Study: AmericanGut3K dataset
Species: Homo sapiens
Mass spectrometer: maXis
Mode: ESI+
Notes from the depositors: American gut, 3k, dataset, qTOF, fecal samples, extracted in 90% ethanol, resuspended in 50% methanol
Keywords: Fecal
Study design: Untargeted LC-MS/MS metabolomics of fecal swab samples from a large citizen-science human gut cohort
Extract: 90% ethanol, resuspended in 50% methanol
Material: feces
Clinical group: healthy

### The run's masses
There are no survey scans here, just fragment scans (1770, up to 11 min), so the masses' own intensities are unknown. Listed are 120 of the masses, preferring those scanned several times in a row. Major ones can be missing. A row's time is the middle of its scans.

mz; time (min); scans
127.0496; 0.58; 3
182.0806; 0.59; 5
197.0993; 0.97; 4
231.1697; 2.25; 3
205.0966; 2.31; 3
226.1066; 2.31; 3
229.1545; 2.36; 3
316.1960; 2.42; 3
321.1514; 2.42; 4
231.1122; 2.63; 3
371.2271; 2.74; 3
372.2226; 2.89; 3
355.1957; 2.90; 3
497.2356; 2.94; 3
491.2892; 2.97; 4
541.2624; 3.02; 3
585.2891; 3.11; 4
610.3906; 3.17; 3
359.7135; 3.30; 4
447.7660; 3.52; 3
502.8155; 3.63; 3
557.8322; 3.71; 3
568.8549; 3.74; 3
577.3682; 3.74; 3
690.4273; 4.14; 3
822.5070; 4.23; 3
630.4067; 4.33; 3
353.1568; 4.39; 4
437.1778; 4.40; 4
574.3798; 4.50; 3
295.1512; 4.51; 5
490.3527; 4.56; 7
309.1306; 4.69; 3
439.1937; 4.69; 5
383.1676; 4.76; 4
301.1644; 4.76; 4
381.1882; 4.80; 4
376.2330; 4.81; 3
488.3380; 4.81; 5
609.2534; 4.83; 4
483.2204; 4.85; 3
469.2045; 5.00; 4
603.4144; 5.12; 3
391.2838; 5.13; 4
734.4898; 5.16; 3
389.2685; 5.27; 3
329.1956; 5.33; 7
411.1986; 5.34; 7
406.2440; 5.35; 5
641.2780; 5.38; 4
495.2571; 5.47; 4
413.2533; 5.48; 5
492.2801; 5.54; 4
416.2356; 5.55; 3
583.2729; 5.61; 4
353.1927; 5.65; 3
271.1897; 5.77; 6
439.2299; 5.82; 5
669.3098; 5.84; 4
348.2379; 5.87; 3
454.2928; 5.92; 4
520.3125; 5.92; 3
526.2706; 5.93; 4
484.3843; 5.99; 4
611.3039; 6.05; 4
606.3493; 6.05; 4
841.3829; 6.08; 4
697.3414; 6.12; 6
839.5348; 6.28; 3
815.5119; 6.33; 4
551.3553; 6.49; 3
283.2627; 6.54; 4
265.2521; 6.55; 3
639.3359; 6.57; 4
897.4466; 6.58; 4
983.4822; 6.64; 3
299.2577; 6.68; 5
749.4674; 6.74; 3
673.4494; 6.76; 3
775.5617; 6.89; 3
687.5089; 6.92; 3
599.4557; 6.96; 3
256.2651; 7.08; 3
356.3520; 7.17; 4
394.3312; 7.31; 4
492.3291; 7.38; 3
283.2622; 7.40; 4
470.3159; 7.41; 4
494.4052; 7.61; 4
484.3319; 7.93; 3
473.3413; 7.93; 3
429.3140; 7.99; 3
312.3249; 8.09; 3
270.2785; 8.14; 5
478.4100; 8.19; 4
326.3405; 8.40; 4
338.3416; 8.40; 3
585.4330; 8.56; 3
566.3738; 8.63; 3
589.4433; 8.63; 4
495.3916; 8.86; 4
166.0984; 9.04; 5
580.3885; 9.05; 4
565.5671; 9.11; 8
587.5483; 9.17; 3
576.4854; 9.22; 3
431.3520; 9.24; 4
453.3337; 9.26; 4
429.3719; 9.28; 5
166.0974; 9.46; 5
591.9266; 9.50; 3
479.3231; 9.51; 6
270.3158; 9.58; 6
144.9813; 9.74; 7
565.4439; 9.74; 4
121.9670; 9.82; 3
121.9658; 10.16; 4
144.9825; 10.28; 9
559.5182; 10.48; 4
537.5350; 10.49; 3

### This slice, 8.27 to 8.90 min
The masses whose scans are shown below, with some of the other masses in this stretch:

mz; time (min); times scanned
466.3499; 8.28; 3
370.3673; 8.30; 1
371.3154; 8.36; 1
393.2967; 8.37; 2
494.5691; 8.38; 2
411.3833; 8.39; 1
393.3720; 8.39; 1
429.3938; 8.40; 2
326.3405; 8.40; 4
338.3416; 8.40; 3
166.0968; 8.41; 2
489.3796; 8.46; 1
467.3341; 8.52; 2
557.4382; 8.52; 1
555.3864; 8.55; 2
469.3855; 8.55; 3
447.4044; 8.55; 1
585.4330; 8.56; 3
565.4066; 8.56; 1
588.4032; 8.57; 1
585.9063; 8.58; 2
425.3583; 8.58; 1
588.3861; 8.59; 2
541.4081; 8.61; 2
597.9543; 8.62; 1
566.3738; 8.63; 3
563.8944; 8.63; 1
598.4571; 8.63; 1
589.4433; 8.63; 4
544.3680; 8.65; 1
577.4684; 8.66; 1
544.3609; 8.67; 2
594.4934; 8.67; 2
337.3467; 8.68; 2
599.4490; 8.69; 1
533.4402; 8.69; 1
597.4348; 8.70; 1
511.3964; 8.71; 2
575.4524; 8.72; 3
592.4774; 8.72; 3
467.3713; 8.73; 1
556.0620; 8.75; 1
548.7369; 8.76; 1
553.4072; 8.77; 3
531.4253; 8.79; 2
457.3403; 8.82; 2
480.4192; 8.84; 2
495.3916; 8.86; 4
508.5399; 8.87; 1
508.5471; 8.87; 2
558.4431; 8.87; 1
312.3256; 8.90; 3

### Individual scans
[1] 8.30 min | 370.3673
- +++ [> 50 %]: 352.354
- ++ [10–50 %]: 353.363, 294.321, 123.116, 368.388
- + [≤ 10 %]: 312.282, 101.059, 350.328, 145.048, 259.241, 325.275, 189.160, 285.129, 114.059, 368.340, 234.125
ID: Assigned ions: 352.354 C23H46NO+, 123.116 C9H15+, 101.059 C5H9O2+. Ion formula C23H48NO2+; adduct and structure open.

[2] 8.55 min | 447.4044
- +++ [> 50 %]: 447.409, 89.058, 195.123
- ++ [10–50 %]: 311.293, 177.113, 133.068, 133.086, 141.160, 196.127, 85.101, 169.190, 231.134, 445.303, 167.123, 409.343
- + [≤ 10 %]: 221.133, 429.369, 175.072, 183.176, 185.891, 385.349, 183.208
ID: By mass alone: 85.101 C6H13+.

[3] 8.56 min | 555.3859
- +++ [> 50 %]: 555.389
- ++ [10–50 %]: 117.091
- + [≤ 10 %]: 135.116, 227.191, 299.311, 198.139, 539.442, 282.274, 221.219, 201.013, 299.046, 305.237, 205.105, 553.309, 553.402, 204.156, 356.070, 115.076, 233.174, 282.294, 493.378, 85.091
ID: By mass alone: 135.116 C10H15+, 117.091 C6H13O2+.

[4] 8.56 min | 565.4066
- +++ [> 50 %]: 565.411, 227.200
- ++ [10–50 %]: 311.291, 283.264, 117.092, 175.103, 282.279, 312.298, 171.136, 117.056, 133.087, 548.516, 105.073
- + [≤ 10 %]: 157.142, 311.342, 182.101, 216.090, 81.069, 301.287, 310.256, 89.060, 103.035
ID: By mass alone: 117.092 C6H13O2+, 89.060 C4H9O2+, 81.069 C6H9+.

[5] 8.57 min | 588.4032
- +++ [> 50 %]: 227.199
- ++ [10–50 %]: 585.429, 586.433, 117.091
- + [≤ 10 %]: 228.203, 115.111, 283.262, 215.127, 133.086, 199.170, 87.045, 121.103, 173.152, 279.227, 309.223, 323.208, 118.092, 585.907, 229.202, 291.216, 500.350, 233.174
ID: By mass alone: 117.091 C6H13O2+, 87.045 C4H7O2+.

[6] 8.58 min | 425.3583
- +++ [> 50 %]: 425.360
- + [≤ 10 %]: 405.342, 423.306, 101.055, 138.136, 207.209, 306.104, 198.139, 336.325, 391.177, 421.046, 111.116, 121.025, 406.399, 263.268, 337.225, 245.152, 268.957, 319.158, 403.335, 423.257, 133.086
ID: Best ion formula, uncertain: C24H50NaO4+. This ion alone may not settle the call.

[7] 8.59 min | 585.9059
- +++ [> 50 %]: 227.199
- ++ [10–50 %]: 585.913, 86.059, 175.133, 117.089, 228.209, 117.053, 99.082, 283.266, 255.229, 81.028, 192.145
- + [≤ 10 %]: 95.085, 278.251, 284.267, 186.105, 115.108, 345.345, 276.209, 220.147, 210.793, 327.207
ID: By mass alone: 117.053 C5H9O3+, 95.085 C7H11+, 86.059 C4H8NO+.

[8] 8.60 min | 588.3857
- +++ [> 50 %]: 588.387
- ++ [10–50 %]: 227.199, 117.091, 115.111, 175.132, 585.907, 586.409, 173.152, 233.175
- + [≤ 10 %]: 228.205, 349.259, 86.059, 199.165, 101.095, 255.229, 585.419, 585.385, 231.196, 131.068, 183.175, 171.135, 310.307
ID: By mass alone: 117.091 C6H13O2+, 86.059 C4H8NO+.

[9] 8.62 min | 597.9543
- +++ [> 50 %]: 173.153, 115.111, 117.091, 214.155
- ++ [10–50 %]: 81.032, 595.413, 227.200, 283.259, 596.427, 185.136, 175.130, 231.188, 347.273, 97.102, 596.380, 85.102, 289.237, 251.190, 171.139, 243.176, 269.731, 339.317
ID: By mass alone: 117.091 C6H13O2+, 85.102 C6H13+.

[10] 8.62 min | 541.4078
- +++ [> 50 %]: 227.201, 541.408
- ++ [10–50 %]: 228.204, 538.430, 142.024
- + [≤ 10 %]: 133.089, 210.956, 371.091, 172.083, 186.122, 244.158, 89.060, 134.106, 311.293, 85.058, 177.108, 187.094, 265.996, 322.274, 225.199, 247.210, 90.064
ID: Best ion formula, uncertain: C29H58NaO7+. This ion alone may not settle the call.

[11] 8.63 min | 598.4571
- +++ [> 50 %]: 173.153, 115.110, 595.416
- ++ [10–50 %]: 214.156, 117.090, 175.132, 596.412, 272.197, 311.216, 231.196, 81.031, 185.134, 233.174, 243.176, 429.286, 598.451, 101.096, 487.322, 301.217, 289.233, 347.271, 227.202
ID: By mass alone: 173.153 C10H21O2+, 101.096 C6H13O+.

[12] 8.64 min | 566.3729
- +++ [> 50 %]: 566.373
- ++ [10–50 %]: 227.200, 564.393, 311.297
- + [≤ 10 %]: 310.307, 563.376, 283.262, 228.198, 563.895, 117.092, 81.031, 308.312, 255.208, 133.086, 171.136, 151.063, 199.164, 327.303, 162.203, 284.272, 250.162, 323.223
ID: No annotation.

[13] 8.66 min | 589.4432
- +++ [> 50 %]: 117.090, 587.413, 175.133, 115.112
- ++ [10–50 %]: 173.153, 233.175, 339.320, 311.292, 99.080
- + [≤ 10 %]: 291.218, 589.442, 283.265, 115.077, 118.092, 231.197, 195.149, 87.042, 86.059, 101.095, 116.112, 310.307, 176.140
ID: Best ion formula, uncertain: C36H61O6+. This scan alone may not settle the call.

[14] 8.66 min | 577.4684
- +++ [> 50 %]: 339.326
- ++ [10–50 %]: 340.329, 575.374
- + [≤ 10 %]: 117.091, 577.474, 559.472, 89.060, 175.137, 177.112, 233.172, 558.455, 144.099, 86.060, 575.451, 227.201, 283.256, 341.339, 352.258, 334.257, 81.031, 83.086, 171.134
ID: Assigned ions: 339.326 C22H43O2+, 233.172 C12H25O4+, 117.091 C6H13O2+. Ion C32H65O8+, likely [M+H]+ of C32H64O8; structure open.
Candidates for C32H64O8 [M+H]+, with the chance of each:
  CCCCCCCCCCCCCCCCCC(=O)OCCCCOCCOCCOCCOCCOCCO, p=11%
  CCCCCCCCCCCCCCCCCCCC(=O)OCCOCCOCCOCCOCCOCCO (in silico), p=10%
  something else, p=79%

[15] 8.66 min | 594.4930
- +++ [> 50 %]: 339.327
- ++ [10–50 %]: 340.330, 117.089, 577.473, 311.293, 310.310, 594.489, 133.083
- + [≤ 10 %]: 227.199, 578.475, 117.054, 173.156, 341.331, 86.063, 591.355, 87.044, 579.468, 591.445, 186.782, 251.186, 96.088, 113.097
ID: Appears at about the same time as scan 14, and the two masses fit one molecule, C32H64O8, as [M+H]+ there and [M+NH4]+ here. That would make the ion C32H68NO8+.

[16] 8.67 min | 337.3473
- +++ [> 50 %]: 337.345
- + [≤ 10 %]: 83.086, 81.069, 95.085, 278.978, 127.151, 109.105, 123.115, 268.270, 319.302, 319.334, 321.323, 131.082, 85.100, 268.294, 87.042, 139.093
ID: Best ion formula, uncertain: C23H45O+. This scan alone may not settle the call.

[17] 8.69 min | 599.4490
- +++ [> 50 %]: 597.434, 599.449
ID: Appears at about the same time as scan 14, and the two masses fit one molecule, C32H64O8, as [M+H]+ there and [M+Na]+ here. The ion is then C32H64NaO8+.

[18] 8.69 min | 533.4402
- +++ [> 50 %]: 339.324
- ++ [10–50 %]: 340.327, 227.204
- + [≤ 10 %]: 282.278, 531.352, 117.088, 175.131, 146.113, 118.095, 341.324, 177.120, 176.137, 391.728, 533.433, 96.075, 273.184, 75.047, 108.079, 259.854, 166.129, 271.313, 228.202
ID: Ion C30H61O7+, likely [M+H]+ of C30H60O7; structure open. This scan alone may not settle the call.
Candidates for C30H60O7 [M+H]+, with the chance of each:
  CCCCCCCCCCCCCCCCCCCC(=O)OCCOCCOCCOCCOCCO (in silico), p=18%
  something else, p=82%

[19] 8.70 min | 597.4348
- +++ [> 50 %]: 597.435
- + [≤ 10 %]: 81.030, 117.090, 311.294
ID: Best ion formula, uncertain: C32H62NaO8+. This ion alone may not settle the call.

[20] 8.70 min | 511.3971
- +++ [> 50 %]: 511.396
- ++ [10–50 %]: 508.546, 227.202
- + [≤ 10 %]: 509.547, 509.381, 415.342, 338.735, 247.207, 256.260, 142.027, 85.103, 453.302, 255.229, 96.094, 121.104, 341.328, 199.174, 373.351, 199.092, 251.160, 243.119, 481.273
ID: Best ion formula, uncertain: C28H56NaO6+. This scan alone may not settle the call.

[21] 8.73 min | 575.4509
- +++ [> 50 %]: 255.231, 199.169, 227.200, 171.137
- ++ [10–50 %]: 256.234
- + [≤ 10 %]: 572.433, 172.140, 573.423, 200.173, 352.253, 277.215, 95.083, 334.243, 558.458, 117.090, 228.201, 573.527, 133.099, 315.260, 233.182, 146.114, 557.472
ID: Peaks explained: 255.231 C16H31O2+, 199.169 C12H23O2+. Best ion formula, uncertain: C32H63O8+.
Candidates for C32H62O8 [M+H]+, with the chance of each:
  CCCCCCCCCCCCCC(=O)OCCOCCOCCOCCOCCOC(=O)CCCCCCC (in silico), p=16%
  something else, p=84%

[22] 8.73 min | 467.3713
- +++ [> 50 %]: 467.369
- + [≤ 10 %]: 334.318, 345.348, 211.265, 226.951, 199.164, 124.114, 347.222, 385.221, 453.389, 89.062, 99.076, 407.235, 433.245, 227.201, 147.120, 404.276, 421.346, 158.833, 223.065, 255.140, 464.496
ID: Best ion formula, uncertain: C26H52NaO5+. This ion alone may not settle the call.

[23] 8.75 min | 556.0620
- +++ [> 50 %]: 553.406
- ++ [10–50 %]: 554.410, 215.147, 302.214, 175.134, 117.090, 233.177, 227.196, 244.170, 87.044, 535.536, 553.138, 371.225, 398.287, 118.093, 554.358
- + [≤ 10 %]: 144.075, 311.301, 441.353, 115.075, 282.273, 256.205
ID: By mass alone: 87.044 C4H7O2+.

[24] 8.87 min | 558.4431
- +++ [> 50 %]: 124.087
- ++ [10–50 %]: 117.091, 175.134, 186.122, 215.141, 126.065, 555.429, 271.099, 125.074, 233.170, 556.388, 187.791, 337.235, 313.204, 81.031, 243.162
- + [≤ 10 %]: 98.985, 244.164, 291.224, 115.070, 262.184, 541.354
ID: By mass alone: 126.065 C5H8N3O+, 117.091 C6H13O2+.

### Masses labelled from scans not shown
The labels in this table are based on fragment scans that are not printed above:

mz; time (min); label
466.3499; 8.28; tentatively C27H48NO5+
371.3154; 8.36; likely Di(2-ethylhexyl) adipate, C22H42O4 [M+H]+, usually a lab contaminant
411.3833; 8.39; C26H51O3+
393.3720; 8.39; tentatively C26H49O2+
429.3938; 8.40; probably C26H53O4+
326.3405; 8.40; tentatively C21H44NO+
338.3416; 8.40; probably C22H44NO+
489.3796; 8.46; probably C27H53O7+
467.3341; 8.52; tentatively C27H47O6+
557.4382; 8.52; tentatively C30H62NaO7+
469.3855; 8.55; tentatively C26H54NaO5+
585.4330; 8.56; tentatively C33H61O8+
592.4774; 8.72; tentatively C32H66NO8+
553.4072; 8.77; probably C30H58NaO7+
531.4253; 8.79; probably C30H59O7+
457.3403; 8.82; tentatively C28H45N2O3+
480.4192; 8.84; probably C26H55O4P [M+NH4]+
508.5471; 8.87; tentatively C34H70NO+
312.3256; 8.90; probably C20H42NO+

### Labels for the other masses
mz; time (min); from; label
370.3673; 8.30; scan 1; C23H48NO2+
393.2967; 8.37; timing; probably [M+Na]+ of the molecule that gives 371.3154 (likely Di(2-ethylhexyl) adipate), usually a lab contaminant
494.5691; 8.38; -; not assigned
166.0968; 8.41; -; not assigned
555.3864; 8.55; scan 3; not assigned
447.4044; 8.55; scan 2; not assigned
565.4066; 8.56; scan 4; not assigned
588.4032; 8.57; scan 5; not assigned
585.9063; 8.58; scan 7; not assigned
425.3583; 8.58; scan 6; tentatively C24H50NaO4+
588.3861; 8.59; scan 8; not assigned
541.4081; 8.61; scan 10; tentatively C29H58NaO7+
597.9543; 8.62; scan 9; not assigned
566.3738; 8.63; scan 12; not assigned
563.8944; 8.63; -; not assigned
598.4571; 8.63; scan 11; not assigned
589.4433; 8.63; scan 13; tentatively C36H61O6+
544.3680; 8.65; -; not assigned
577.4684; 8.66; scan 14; probably C32H64O8 [M+H]+
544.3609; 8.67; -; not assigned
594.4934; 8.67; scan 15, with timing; probably [M+NH4]+ of the molecule that gives 577.4684 (C32H64O8)
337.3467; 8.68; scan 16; tentatively C23H45O+
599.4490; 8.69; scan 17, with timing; probably [M+Na]+ of the molecule that gives 577.4684 (C32H64O8)
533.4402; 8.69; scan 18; probably C30H60O7 [M+H]+
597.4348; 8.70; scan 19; tentatively C32H62NaO8+
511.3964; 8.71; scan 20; tentatively C28H56NaO6+
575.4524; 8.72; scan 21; tentatively C32H63O8+
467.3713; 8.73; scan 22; tentatively C26H52NaO5+
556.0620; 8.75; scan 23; not assigned
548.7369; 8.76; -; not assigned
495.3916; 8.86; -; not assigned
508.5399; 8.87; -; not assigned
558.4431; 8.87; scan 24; not assigned

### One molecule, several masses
- At 8.36 min, 2 masses probably come from one molecule, likely Di(2-ethylhexyl) adipate (C22H42O4), usually a lab contaminant: 371.3154 [M+H]+ and 393.2967 [M+Na]+.
- At 8.66 min, 3 masses probably come from one molecule, C32H64O8: 577.4684 [M+H]+, 599.4490 [M+Na]+ and 594.4934 [M+NH4]+.